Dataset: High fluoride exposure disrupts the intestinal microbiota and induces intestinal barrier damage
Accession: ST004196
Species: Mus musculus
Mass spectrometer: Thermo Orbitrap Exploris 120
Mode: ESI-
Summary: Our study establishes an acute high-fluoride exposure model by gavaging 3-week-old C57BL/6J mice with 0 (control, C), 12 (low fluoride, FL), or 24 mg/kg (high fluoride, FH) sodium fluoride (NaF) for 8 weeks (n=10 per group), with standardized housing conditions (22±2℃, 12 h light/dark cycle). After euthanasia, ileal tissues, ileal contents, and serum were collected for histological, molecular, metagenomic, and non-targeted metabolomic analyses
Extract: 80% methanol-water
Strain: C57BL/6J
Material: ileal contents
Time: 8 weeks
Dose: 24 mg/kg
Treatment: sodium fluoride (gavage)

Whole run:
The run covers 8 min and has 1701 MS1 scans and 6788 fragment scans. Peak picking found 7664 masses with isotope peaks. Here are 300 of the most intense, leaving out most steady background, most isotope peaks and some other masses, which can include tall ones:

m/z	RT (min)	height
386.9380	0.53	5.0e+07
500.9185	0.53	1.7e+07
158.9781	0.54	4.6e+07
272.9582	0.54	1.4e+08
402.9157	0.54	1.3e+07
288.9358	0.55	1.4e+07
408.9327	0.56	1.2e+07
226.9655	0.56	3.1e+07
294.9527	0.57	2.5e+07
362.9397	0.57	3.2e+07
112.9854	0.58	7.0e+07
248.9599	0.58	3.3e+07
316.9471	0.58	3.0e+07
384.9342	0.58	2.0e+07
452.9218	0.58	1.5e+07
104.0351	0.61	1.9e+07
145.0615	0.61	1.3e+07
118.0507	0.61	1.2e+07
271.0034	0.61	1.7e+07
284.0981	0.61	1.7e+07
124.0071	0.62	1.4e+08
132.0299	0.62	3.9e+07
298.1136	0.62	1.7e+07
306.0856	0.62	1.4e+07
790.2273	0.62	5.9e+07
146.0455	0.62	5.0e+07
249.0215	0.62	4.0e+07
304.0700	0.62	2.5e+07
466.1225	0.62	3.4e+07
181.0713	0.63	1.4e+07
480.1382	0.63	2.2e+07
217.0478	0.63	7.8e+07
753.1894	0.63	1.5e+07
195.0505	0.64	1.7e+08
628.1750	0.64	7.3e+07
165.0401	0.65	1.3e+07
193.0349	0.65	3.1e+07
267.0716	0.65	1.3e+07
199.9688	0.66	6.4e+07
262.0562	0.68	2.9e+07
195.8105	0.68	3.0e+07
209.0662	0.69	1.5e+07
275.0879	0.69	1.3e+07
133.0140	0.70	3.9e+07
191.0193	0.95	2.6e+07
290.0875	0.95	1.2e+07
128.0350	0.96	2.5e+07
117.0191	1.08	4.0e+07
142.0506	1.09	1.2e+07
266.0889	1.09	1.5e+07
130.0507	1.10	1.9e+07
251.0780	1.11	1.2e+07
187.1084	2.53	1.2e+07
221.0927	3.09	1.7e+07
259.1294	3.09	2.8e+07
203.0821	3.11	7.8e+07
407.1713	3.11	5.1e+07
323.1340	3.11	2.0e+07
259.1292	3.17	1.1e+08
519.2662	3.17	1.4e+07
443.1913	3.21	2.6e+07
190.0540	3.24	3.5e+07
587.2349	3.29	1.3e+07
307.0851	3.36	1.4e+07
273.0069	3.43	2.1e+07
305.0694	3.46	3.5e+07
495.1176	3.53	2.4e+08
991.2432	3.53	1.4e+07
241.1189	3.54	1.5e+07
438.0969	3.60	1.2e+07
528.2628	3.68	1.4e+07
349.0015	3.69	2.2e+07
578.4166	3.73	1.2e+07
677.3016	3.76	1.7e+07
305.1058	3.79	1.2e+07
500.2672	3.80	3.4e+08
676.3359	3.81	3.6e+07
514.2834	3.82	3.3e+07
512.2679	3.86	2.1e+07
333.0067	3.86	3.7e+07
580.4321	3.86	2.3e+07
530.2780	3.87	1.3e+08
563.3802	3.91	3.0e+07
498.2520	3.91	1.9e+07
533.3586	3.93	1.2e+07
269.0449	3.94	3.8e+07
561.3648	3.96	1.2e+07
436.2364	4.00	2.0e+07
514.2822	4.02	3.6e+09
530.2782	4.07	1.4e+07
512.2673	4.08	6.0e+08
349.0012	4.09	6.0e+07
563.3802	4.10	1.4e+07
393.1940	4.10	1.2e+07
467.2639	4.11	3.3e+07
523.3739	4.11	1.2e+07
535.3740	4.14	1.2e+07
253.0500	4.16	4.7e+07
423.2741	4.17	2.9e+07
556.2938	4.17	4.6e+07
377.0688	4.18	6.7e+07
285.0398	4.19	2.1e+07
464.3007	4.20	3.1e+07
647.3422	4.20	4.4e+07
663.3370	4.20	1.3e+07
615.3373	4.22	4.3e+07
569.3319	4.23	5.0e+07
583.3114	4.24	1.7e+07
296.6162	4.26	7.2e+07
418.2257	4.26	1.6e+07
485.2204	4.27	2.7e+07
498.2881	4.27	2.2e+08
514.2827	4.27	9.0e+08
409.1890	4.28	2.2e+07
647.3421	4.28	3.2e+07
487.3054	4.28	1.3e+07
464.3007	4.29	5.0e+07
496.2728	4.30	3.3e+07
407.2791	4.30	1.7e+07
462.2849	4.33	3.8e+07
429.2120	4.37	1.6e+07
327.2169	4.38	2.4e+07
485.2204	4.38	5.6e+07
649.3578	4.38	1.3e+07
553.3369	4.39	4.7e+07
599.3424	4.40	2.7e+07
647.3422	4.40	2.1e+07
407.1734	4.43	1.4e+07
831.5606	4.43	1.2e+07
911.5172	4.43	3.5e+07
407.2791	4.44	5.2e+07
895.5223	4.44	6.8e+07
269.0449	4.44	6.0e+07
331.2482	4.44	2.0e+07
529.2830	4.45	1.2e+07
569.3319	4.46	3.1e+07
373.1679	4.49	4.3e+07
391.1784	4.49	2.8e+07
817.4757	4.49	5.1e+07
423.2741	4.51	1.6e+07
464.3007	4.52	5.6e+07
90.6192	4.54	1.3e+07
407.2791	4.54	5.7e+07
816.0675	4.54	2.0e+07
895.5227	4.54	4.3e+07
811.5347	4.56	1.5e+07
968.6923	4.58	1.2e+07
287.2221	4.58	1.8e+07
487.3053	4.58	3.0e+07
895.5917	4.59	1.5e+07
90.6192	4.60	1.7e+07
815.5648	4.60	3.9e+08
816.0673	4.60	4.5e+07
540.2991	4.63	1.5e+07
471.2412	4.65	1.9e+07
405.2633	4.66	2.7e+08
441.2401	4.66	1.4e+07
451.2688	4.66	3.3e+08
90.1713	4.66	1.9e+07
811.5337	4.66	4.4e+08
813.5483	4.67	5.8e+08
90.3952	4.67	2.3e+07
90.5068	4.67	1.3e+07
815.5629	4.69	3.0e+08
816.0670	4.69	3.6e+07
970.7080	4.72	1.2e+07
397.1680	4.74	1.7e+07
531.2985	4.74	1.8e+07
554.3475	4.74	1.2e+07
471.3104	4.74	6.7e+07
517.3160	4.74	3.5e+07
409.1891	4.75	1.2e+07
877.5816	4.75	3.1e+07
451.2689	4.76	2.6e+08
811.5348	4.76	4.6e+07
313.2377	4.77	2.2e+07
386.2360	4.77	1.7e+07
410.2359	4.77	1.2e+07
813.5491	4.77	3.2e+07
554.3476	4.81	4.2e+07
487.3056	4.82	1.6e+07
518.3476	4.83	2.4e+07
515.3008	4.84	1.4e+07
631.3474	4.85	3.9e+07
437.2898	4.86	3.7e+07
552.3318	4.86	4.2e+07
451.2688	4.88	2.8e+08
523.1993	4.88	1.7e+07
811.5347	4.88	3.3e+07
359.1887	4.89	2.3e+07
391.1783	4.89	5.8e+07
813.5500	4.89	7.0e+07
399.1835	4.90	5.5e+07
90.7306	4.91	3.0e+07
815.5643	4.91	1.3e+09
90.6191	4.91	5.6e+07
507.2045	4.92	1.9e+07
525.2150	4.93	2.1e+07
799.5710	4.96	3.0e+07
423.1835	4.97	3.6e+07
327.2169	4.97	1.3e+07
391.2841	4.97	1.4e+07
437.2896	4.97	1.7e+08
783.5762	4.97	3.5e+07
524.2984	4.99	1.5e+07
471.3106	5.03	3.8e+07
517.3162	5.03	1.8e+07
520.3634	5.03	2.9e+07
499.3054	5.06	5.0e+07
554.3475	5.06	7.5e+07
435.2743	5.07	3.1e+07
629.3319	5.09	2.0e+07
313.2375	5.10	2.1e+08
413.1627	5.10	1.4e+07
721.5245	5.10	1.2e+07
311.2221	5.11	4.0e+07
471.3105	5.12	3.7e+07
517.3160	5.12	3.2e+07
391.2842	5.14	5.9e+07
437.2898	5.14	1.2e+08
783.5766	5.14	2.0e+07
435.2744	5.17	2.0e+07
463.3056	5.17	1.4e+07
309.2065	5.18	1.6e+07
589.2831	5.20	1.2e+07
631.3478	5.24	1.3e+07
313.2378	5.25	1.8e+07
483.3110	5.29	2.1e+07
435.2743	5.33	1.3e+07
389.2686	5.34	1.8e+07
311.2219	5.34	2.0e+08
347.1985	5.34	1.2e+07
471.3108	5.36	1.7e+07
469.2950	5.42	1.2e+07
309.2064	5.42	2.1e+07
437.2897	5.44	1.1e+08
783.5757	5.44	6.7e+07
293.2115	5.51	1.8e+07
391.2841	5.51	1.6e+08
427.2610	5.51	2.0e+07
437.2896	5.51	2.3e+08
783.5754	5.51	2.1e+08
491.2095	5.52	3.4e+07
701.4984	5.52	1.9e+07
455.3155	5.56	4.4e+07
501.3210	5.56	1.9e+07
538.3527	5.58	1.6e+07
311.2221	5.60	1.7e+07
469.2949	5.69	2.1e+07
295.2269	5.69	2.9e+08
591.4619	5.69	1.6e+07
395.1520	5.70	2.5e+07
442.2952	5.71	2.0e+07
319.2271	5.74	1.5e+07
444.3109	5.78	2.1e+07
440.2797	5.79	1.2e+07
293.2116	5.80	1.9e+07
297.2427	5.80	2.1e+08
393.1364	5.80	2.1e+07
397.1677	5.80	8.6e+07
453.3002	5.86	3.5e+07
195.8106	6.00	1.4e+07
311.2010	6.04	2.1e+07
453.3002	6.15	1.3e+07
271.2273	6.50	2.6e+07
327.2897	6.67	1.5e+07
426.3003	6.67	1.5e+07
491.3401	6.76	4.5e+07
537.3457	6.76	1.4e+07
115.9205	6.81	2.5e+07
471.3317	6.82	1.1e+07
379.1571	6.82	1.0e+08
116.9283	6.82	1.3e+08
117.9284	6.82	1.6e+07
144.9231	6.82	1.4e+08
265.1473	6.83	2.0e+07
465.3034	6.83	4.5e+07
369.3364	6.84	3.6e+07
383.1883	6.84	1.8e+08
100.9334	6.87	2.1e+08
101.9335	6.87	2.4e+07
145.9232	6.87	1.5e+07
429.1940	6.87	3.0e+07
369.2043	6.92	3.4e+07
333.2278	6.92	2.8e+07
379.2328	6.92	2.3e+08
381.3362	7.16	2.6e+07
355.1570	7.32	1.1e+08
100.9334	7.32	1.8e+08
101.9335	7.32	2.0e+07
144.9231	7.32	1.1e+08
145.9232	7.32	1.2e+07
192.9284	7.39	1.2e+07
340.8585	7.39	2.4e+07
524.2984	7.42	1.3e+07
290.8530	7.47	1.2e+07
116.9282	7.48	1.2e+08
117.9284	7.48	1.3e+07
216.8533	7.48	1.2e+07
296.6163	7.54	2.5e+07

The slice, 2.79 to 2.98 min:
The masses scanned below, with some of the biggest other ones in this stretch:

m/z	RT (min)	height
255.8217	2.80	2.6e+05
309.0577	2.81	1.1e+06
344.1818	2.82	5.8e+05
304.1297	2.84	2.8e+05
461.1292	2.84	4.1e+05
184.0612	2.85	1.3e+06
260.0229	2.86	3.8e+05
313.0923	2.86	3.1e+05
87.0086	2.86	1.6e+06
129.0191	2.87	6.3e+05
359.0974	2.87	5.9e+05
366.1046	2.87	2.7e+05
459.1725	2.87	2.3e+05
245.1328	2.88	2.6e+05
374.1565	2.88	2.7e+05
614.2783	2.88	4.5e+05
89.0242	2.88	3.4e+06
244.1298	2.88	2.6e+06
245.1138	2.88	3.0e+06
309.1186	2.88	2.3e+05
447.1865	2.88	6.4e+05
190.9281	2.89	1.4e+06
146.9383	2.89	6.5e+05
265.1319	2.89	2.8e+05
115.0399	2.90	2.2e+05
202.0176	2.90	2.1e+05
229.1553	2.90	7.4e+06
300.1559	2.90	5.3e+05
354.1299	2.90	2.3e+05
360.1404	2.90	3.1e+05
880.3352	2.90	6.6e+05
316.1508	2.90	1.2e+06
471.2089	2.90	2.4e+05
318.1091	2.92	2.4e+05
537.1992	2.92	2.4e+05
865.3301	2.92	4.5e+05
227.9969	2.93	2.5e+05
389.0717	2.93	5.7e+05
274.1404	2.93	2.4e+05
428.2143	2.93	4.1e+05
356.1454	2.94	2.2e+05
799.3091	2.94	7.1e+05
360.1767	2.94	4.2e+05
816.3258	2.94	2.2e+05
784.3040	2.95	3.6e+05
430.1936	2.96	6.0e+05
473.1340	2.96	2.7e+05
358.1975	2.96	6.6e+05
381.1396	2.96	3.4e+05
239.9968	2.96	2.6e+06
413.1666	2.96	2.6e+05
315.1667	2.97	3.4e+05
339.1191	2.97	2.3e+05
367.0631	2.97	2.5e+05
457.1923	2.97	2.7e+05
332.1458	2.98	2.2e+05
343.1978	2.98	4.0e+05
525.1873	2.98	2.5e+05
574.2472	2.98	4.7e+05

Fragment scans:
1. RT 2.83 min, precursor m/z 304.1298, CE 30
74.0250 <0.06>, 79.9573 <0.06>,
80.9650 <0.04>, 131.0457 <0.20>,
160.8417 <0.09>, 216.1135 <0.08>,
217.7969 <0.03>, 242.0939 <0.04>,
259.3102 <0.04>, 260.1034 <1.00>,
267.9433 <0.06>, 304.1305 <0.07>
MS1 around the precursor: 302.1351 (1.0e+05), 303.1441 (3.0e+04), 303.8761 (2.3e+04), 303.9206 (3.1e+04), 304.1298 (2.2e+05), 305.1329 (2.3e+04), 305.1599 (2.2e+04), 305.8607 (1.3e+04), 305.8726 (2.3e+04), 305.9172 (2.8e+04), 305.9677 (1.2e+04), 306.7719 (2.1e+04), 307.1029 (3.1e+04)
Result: Tentatively Thr-Trp, CC(O)C(N)C(=O)NC(Cc1c[nH]c2ccccc12)C(=O)O or a related isomer (C15H19N3O4, [M-H]-).
Assigned peaks:
  304.1305 C15H18N3O4- (precursor)
  260.1034 C13H14N3O3- (loss of C2H4O)
  242.0939 C13H12N3O2- (loss of C2H6O2)
  216.1135 C12H14N3O- (loss of C3H4O3)
  131.0457 C4H7N2O3-
  74.0250 C2H4NO2-

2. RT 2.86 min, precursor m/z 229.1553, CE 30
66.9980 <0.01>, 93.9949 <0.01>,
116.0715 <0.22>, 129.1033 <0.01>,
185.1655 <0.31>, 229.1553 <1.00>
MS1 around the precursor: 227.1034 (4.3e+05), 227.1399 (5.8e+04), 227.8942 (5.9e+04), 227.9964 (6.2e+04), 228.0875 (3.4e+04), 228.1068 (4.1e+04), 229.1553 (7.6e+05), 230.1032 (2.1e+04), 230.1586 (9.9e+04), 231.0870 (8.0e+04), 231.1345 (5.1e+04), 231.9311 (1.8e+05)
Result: Ion C11H21N2O3-, likely [M-H]- of C11H22N2O3; structure open.
Candidates for C11H22N2O3 [M-H]-, with the chance of each:
  Leucylvaline, CC(C)CC(N)C(=O)NC(C(=O)O)C(C)C: 27%
  H-Ile-Val-OH, CCC(C)C(N)C(=O)NC(C(=O)O)C(C)C: 12%
  something else: 61%
Assigned peaks:
  229.1553 C11H21N2O3- (precursor)
  185.1655 C10H21N2O- (loss of CO2)
  116.0715 C5H10NO2-

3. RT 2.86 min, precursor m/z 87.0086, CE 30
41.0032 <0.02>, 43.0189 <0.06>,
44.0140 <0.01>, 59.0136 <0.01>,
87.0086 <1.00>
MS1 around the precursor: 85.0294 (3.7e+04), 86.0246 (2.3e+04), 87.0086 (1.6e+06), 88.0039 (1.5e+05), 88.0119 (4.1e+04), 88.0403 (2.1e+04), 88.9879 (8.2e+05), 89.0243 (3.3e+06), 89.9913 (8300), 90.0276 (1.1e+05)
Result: Composition C3H3O3-; not identified further.
Assigned peaks:
  87.0086 C3H3O3- (precursor)
  59.0136 C2H3O2- (loss of CO)
  43.0189 C2H3O- (loss of CO2)
  41.0032 C2HO- (loss of CH2O2)

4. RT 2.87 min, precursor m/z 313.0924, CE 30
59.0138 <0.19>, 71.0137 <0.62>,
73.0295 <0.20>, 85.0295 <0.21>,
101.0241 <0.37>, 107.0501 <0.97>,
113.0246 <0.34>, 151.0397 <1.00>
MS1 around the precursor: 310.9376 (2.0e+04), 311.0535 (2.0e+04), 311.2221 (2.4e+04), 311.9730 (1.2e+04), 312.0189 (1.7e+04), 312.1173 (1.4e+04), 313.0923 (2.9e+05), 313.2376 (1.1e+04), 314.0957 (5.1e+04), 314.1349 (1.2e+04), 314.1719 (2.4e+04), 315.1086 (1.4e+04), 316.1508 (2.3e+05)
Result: Tentatively O=C(O)Cc1ccc(OC2OC(CO)C(O)C(O)C2O)cc1 or a related isomer (C14H18O8, [M-H]-).
Candidates for C14H18O8 [M-H]-, with the chance of each:
  O=C(O)Cc1ccc(OC2OC(CO)C(O)C(O)C2O)cc1: 26%
  something else: 74%
Assigned peaks:
  151.0397 C8H7O3-
  113.0246 C5H5O3-
  107.0501 C7H7O-
  101.0241 C4H5O3-
  85.0295 C4H5O2-
  73.0295 C3H5O2-
  71.0137 C3H3O2-
  59.0138 C2H3O2-

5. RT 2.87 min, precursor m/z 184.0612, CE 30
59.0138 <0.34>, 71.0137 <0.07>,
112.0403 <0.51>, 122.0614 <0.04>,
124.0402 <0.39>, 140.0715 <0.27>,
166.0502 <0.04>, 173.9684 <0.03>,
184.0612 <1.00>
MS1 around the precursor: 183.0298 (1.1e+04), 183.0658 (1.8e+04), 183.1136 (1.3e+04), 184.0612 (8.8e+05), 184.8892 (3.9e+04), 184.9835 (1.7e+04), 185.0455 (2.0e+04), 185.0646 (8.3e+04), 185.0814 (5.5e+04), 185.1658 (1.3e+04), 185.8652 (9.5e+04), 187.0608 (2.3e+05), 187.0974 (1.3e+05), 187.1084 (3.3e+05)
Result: Composition C8H10NO4-; not identified further.
Assigned peaks:
  184.0612 C8H10NO4- (precursor)
  166.0502 C8H8NO3- (loss of H2O)
  140.0715 C7H10NO2- (loss of CO2)
  124.0402 C6H6NO2- (loss of C2H4O2)
  122.0614 C7H8NO- (loss of CH2O3)
  112.0403 C5H6NO2- (loss of C3H4O2)
  71.0137 C3H3O2-
  59.0138 C2H3O2-

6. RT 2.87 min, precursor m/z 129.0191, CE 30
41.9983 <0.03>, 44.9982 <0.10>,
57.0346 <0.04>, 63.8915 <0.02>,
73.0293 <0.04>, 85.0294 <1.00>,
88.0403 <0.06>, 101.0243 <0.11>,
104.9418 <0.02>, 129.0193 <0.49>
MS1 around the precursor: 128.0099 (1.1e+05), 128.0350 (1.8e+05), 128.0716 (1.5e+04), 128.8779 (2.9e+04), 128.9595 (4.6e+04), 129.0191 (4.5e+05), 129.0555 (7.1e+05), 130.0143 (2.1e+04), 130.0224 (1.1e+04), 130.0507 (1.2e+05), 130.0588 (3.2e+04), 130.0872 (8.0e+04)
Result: Composition C5H5O4-; not identified further. Possibly formed in the source.
Assigned peaks:
  129.0193 C5H5O4- (precursor)
  101.0243 C4H5O3- (loss of CO)
  85.0294 C4H5O2- (loss of CO2)
  73.0293 C3H5O2- (loss of C2O2)
  44.9982 CHO2- (loss of C4H4O2)

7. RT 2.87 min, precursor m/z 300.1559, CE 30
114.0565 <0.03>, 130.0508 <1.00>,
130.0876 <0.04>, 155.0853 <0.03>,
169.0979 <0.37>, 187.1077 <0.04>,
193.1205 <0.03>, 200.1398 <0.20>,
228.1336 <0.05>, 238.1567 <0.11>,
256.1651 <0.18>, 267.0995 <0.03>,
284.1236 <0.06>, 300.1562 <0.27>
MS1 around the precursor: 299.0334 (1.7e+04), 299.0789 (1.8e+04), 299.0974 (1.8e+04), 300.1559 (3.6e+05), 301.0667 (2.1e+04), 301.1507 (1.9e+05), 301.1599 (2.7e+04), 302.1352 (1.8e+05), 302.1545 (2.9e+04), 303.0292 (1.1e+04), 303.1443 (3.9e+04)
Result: Composition C13H22N3O5-; not identified further. Class: Carboxylic acids and derivatives.
Assigned peaks:
  300.1562 C13H22N3O5- (precursor)
  284.1236 C12H18N3O5- (loss of CH4)
  200.1398 C9H18N3O2-
  169.0979 C8H13N2O2-
  130.0876 C6H12NO2-
  130.0508 C5H8NO3-

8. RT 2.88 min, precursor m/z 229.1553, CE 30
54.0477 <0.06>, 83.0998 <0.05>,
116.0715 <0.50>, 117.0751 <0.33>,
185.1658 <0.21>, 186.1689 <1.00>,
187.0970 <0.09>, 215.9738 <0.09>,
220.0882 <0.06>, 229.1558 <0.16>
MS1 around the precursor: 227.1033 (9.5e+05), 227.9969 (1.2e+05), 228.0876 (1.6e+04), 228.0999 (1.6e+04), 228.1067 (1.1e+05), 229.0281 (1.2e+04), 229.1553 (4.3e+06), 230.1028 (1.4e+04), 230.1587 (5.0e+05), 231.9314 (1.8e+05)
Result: Ion C11H21N2O3-, likely [M-H]- of C11H22N2O3; structure open. Some main peaks are unassigned, so the spectrum may be mixed.

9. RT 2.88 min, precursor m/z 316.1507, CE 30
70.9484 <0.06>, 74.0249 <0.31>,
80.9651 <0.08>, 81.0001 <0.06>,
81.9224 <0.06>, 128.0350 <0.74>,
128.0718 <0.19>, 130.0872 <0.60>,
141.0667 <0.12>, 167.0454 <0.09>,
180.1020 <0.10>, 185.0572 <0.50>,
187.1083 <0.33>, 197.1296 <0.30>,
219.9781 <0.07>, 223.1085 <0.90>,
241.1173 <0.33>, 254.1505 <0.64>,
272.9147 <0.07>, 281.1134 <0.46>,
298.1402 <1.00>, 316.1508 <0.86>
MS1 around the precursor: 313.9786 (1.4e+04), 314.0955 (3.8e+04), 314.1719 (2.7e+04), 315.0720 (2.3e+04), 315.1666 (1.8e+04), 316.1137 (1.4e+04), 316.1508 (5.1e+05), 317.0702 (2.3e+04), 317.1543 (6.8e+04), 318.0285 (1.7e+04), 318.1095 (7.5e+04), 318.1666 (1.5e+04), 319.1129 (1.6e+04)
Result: Composition C13H22N3O6-; not identified further.
Assigned peaks:
  316.1508 C13H22N3O6- (precursor)
  298.1402 C13H20N3O5- (loss of H2O)
  281.1134 C13H17N2O5- (loss of H2O + NH3)
  254.1505 C12H20N3O3- (loss of CH2O3)
  223.1085 C11H15N2O3- (loss of C2H7NO3)
  197.1296 C10H17N2O2-
  187.1083 C8H15N2O3-
  185.0572 C7H9N2O4-
  180.1020 C10H14NO2-
  167.0454 C7H7N2O3-
  141.0667 C6H9N2O2-
  130.0872 C6H12NO2-
  128.0718 C6H10NO2-
  128.0350 C5H6NO3-
  74.0249 C2H4NO2-

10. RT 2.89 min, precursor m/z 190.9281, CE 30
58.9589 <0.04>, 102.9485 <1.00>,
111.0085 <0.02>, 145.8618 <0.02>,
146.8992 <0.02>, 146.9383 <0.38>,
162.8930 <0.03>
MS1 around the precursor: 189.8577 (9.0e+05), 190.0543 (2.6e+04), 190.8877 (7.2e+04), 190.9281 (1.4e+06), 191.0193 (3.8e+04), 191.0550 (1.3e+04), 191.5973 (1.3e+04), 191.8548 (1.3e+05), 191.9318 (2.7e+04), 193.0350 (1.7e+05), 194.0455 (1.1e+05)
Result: Likely inorganic or metal-containing ion.

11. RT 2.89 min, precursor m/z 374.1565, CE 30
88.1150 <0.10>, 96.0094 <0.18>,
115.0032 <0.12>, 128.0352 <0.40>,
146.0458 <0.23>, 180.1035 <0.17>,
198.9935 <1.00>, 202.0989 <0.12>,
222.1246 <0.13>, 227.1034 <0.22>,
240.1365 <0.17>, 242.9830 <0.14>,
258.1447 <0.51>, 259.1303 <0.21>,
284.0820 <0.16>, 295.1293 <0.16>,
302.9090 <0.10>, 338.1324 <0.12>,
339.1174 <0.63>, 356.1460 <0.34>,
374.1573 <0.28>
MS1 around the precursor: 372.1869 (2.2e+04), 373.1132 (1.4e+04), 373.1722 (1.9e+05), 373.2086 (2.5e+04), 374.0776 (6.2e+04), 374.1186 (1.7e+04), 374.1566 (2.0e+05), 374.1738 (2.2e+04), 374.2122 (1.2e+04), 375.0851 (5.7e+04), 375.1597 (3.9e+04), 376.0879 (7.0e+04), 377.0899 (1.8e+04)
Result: Composition C15H24N3O8-; not identified further. This scan alone may not settle the call.
Assigned peaks:
  374.1573 C15H24N3O8- (precursor)
  356.1460 C15H22N3O7- (loss of H2O)
  295.1293 C14H19N2O5- (loss of CH5NO3)
  259.1303 C11H19N2O5-
  258.1447 C11H20N3O4-
  240.1365 C13H20O4-•
  227.1034 C10H15N2O4-
  222.1246 C11H16N3O2-
  202.0989 C11H12N3O-
  180.1035 C10H14NO2-
  146.0458 C5H8NO4-
  128.0352 C5H6NO3-
  115.0032 C4H3O4-
  96.0094 C4H2NO2-

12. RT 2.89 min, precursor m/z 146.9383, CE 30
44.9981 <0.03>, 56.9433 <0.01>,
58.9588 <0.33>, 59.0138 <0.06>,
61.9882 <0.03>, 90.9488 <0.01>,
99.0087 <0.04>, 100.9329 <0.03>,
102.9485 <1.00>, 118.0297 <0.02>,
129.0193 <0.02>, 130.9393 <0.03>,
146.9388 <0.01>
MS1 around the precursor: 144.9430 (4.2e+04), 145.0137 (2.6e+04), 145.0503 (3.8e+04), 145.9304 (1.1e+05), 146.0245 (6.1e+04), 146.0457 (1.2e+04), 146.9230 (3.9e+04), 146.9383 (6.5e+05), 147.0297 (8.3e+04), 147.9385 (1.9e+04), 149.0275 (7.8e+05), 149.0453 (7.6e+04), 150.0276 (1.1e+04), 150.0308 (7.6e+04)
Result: Likely iron adduct ion: FeC2H3O4-.

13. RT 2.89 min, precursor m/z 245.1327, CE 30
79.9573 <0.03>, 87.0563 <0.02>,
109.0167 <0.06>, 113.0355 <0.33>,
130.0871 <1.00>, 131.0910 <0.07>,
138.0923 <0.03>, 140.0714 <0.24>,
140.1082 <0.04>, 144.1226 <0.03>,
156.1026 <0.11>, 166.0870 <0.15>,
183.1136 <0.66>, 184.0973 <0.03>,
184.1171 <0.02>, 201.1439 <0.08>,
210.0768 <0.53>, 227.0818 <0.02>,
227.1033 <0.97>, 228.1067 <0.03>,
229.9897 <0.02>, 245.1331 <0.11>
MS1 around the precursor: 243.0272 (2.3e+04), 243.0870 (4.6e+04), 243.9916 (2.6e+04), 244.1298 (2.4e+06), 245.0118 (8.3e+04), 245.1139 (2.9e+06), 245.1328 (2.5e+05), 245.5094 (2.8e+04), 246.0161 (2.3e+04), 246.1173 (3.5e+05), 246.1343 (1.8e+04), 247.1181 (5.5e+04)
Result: Ion C10H18N3O4-, likely [M-H]- of C10H19N3O4; structure open. What was isolated is the M+1 isotope of that ion. The spectrum may be mixed.

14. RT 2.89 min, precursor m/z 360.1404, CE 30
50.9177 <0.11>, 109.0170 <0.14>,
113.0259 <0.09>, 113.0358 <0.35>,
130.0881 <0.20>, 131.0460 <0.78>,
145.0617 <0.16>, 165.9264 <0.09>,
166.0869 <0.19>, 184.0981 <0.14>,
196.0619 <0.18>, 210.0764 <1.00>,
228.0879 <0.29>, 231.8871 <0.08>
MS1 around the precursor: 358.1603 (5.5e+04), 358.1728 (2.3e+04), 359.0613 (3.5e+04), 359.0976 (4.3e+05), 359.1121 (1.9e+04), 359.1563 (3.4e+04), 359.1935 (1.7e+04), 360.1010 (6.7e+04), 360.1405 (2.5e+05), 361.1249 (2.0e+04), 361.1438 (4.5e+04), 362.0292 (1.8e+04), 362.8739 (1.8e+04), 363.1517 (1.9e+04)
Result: Composition C14H22N3O8-; not identified further. Class: Polypeptides.
Assigned peaks:
  228.0879 C10H14NO5-
  210.0764 C10H12NO4-
  196.0619 C9H10NO4-
  184.0981 C9H14NO3-
  166.0869 C9H12NO2-
  145.0617 C5H9N2O3-
  131.0460 C4H7N2O3-
  130.0881 C6H12NO2-
  113.0358 C4H5N2O2-
  109.0170 C5H3NO2-•

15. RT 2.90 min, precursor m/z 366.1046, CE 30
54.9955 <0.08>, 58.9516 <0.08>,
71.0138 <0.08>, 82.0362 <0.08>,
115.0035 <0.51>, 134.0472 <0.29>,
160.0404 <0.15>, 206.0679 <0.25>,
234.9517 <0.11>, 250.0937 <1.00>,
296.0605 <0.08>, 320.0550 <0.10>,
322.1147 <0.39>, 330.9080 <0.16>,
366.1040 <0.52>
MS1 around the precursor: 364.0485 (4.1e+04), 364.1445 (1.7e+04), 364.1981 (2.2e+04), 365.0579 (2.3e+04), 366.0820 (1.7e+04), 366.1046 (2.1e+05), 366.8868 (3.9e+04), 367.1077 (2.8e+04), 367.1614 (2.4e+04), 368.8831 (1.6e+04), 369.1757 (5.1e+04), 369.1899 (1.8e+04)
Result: Ion C14H16N5O7-, likely [M-H]- of C14H17N5O7; structure open.
Candidates for C14H17N5O7 [M-H]-, with the chance of each:
  O=C(O)CC(Nc1ncnc2c1ncn2C1CC(O)C(CO)O1)C(=O)O (in silico): 22%
  something else: 78%
Assigned peaks:
  366.1040 C14H16N5O7- (precursor)
  322.1147 C13H16N5O5- (loss of CO2)
  206.0679 C8H8N5O2-
  160.0404 C9H6NO2-
  134.0472 C5H4N5-
  115.0035 C4H3O4-
  71.0138 C3H3O2-

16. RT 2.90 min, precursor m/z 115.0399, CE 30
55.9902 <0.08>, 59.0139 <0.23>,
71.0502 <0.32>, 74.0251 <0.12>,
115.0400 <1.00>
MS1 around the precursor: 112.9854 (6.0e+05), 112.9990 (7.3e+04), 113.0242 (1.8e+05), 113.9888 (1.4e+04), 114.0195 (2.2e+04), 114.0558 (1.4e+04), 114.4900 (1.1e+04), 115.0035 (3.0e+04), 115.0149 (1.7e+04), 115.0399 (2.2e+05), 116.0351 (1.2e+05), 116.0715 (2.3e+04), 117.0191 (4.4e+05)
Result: Ion C5H7O3-, likely [M-H]- of C5H8O3; structure open.
Candidates for C5H8O3 [M-H]-, with the chance of each:
  5-oxopentanoate, O=CCCCC(=O)O: 22%
  3-hydroxypent-3-enoic acid, CC=C(O)CC(=O)O: 9%
  4-hydroxypent-2-enoic acid, CC(O)C=CC(=O)O: 3%
  something else: 66%
Assigned peaks:
  115.0400 C5H7O3- (precursor)
  71.0502 C4H7O- (loss of CO2)
  59.0139 C2H3O2- (loss of C3H4O)

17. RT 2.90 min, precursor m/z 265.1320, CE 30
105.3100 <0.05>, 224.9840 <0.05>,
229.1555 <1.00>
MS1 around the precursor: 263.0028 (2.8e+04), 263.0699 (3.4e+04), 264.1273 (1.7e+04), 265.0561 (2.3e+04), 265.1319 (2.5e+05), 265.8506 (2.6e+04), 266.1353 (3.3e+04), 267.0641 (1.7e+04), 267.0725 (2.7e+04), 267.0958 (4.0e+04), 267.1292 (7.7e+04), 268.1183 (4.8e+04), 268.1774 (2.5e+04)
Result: Elutes with scan 2, and together they fit one molecule, C11H22N2O3, as [M-H]- there and [M+Cl]- here. So this ion is probably C11H22ClN2O3-.
Assigned peaks:
  229.1555 C11H21N2O3- (loss of HCl)

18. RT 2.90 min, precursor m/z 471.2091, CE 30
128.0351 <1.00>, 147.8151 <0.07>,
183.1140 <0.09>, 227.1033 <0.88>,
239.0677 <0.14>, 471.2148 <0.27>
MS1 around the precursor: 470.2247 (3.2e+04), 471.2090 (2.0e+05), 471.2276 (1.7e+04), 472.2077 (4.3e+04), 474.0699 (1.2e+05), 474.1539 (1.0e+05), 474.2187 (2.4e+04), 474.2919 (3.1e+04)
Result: Tentative composition C20H31N4O9-.
Assigned peaks:
  239.0677 C10H11N2O5-
  227.1033 C10H15N2O4-
  183.1140 C9H15N2O2-
  128.0351 C5H6NO3-

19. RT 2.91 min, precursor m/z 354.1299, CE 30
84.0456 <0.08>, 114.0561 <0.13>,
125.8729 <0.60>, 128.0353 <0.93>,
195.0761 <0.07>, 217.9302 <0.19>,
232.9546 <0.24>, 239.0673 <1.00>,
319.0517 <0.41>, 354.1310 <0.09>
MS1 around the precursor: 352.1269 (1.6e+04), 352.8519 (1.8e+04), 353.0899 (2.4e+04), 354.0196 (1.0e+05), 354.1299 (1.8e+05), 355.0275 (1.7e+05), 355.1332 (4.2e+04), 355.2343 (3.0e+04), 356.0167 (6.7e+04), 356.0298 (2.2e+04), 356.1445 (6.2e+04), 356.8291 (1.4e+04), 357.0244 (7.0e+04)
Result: Ion C15H20N3O7-, likely [M-H]- of C15H21N3O7; structure open. Class: Polypeptides.
Candidates for C15H21N3O7 [M-H]-, with the chance of each:
  O=C(O)CCC(NC(=O)C1CCC(=O)N1)C(=O)N1CCCC1C(=O)O (in silico): 17%
  something else: 83%
Assigned peaks:
  354.1310 C15H20N3O7- (precursor)
  239.0673 C10H11N2O5-
  195.0761 C9H11N2O3-
  128.0353 C5H6NO3-
  114.0561 C5H8NO2-
  84.0456 C4H6NO-

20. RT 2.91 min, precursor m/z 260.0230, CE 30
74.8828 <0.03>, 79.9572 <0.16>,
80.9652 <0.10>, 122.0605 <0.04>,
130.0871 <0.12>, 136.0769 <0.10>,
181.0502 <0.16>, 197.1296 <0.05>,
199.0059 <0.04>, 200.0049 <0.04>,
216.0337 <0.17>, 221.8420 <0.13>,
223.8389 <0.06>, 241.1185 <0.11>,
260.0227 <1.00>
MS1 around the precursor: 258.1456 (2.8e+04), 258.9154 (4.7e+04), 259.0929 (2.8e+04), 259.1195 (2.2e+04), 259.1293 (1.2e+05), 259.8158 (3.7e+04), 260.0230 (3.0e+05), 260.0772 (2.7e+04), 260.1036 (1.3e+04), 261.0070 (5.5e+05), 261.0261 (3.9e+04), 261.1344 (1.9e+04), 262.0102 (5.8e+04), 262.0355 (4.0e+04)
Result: Composition C9H10NO6S-; not identified further.
Assigned peaks:
  260.0227 C9H10NO6S- (precursor)
  216.0337 C8H10NO4S- (loss of CO2)
  199.0059 C8H7O4S- (loss of CH3NO2)
  181.0502 C9H9O4- (loss of HNO2S)
  136.0769 C8H10NO-
  122.0605 C7H8NO-
  80.9652 HO3S-

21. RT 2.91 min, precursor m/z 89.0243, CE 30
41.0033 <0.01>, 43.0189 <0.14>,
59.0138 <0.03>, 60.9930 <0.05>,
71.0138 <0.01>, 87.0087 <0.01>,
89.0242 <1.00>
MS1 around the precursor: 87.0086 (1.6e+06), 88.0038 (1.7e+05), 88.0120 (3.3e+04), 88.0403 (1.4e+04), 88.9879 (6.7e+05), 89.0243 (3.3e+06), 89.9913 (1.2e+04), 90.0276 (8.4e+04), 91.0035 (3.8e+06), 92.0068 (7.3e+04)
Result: Composition C3H5O3-; not identified further. Possibly formed in the source.
Assigned peaks:
  89.0242 C3H5O3- (precursor)
  71.0138 C3H3O2- (loss of H2O)
  60.9930 CHO3- (loss of C2H4)
  59.0138 C2H3O2- (loss of CH2O)
  43.0189 C2H3O- (loss of CH2O2)
  41.0033 C2HO- (loss of CH4O2)

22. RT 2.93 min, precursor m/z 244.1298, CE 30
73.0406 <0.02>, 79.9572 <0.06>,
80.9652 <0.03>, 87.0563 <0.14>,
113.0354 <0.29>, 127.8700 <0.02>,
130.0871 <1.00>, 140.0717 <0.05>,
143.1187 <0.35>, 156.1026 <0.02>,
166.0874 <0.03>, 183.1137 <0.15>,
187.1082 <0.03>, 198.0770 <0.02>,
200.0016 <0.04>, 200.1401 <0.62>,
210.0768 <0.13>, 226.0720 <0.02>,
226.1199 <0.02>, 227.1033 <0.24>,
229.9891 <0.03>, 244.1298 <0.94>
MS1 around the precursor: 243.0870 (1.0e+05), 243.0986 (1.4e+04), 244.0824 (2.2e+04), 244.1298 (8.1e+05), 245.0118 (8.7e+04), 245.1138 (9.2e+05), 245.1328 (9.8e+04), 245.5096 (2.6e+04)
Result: Ion C10H18N3O4-, likely [M-H]- of C10H19N3O4; structure open. Class: Carboxylic acids and derivatives.
Candidates for C10H19N3O4 [M-H]-, with the chance of each:
  Gly-Gly-Leu, CC(C)CC(NC(=O)CNC(=O)CN)C(=O)O: 10%
  Gly-Gly-Ile, CCC(C)C(NC(=O)CNC(=O)CN)C(=O)O: 4%
  something else: 86%
Assigned peaks:
  244.1298 C10H18N3O4- (precursor)
  227.1033 C10H15N2O4- (loss of NH3)
  200.1401 C9H18N3O2- (loss of CO2)
  183.1137 C9H15N2O2- (loss of CH3NO2)
  143.1187 C7H15N2O-
  140.0717 C7H10NO2-
  130.0871 C6H12NO2-
  113.0354 C4H5N2O2-
  87.0563 C3H7N2O-

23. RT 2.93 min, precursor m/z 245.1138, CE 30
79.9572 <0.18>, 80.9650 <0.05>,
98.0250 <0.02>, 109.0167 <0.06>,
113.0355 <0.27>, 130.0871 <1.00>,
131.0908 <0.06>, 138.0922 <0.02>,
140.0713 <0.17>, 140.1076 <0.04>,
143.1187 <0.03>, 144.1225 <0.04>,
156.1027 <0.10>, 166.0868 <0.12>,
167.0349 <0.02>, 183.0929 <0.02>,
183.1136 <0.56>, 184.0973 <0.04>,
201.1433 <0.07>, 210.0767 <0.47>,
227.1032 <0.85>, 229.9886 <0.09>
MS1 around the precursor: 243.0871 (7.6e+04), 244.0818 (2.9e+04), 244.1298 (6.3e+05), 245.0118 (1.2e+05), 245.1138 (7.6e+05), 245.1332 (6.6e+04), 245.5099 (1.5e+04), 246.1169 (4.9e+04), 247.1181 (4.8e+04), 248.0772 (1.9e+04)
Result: Ion C10H17N2O5-, likely [M-H]- of C10H18N2O5; structure open. Class: Carboxylic acids and derivatives.
Candidates for C10H18N2O5 [M-H]-, with the chance of each:
  aspartylleucine, CC(C)CC(NC(=O)C(N)CC(=O)O)C(=O)O: 16%
  Asp-Ile, CCC(C)C(NC(=O)C(N)CC(=O)O)C(=O)O: 14%
  something else: 70%
Assigned peaks:
  227.1032 C10H15N2O4- (loss of H2O)
  210.0767 C10H12NO4- (loss of H2O + NH3)
  183.1136 C9H15N2O2- (loss of CH2O3)
  166.0868 C9H12NO2- (loss of CH5NO3)
  156.1027 C8H14NO2- (loss of C2H3NO3)
  140.0713 C7H10NO2-
  130.0871 C6H12NO2-
  113.0355 C4H5N2O2-

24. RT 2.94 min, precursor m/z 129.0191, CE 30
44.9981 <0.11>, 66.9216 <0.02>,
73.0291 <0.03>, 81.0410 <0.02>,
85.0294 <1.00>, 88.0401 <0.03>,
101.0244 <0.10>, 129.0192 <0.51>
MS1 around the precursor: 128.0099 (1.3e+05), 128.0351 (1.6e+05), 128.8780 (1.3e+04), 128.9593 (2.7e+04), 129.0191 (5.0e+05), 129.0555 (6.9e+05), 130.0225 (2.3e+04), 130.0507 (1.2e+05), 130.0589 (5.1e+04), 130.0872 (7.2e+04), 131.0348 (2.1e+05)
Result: Ion C5H5O4-, likely [M-H]- of C5H6O4; structure open.
Candidates for C5H6O4 [M-H]-, with the chance of each:
  Citraconic acid, CC(=CC(=O)O)C(=O)O: 34%
  2-methyl-3,4-dioxobutanoic acid, CC(C(=O)O)C(=O)C=O: 7%
  O=C1CCC(C(=O)O)O1: 4%
  2,5-dioxopentanoic acid, O=CCCC(=O)C(=O)O: 4%
  something else: 51%
Assigned peaks:
  129.0192 C5H5O4- (precursor)
  101.0244 C4H5O3- (loss of CO)
  85.0294 C4H5O2- (loss of CO2)
  44.9981 CHO2- (loss of C4H4O2)

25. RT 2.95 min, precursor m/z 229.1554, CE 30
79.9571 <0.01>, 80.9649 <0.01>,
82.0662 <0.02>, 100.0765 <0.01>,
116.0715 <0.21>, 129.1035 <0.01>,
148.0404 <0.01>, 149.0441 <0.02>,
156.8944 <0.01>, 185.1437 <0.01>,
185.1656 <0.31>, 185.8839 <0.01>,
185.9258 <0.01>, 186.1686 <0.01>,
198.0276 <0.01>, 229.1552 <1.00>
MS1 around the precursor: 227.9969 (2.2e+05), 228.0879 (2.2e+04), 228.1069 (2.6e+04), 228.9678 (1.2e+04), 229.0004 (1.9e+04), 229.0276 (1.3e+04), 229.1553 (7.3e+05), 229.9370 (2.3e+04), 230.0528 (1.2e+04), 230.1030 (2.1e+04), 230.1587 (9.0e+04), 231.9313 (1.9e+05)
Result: Ion C11H21N2O3-, likely [M-H]- of C11H22N2O3; structure open.
Candidates for C11H22N2O3 [M-H]-, with the chance of each:
  Leucylvaline, CC(C)CC(N)C(=O)NC(C(=O)O)C(C)C: 27%
  H-Ile-Val-OH, CCC(C)C(N)C(=O)NC(C(=O)O)C(C)C: 12%
  something else: 61%
Assigned peaks:
  229.1552 C11H21N2O3- (precursor)
  185.1656 C10H21N2O- (loss of CO2)
  116.0715 C5H10NO2-
  82.0662 C5H8N-

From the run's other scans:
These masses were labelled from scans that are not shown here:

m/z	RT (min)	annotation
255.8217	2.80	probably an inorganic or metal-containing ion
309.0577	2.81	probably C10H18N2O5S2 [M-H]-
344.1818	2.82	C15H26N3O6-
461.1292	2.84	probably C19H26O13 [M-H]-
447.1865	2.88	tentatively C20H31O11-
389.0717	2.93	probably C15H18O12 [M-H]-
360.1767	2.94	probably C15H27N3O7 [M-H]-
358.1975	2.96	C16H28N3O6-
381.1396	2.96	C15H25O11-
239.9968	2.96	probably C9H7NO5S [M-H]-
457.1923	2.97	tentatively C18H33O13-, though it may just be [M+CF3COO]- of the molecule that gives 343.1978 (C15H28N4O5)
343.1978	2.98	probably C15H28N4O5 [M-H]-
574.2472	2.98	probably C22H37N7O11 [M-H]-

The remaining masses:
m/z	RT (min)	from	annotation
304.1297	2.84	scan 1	tentatively Thr-Trp or an isomer, C15H19N3O4 [M-H]-
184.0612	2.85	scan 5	C8H10NO4-
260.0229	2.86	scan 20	C9H10NO6S-
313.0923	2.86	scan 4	tentatively O=C(O)Cc1ccc(OC2OC(CO)C(O)C(O)C2O)cc1 or an isomer, C14H18O8 [M-H]-
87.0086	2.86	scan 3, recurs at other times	C3H3O3- (perhaps background, or a peak's tail)
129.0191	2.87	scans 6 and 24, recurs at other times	probably C5H6O4 [M-H]- (perhaps background, or a peak's tail)
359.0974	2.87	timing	probably [M+HCOO]- of the molecule that gives 313.0923 (tentatively O=C(O)Cc1ccc(OC2OC(CO)C(O)C(O)C2O)cc1 or an isomer)
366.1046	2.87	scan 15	probably C14H17N5O7 [M-H]-
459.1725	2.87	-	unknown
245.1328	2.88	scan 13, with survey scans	probably an isotope peak of 244.1298
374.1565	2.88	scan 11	probably C15H24N3O8-
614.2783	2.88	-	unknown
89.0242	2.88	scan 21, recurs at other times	C3H5O3- (perhaps background, or a peak's tail)
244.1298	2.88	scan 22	probably C10H19N3O4 [M-H]-
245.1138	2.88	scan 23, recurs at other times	probably C10H18N2O5 [M-H]- (perhaps background, or a peak's tail)
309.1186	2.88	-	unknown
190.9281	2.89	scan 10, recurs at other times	probably an inorganic or metal-containing ion (perhaps background, or a peak's tail)
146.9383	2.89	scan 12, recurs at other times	probably an iron adduct ion (perhaps background, or a peak's tail)
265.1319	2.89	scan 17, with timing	probably [M+Cl]- of the molecule that gives 229.1553 (C11H22N2O3)
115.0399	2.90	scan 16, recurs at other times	probably C5H8O3 [M-H]- (perhaps background, or a peak's tail)
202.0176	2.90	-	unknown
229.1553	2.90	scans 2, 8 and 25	probably C11H22N2O3 [M-H]-
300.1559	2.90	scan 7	C13H22N3O5-
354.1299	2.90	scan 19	probably C15H21N3O7 [M-H]-
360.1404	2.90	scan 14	C14H22N3O8-
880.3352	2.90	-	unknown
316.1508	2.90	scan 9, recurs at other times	C13H22N3O6- (perhaps background, or a peak's tail)
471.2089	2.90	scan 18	tentatively C20H31N4O9-
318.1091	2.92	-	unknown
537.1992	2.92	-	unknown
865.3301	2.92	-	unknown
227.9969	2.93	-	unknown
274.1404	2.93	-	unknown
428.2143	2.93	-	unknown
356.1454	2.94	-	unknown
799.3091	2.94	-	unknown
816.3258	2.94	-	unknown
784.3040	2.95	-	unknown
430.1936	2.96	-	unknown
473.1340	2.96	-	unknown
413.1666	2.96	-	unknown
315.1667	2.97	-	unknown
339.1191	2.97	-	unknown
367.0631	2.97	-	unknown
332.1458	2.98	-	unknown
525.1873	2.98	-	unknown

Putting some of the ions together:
- At 2.86 min, 2 masses probably come from one molecule, tentatively O=C(O)Cc1ccc(OC2OC(CO)C(O)C(O)C2O)cc1 or an isomer (C14H18O8): 313.0923 [M-H]- and 359.0974 [M+HCOO]-.
- At 2.90 min, 2 masses probably come from one molecule, C11H22N2O3: 229.1553 [M-H]- and 265.1319 [M+Cl]-.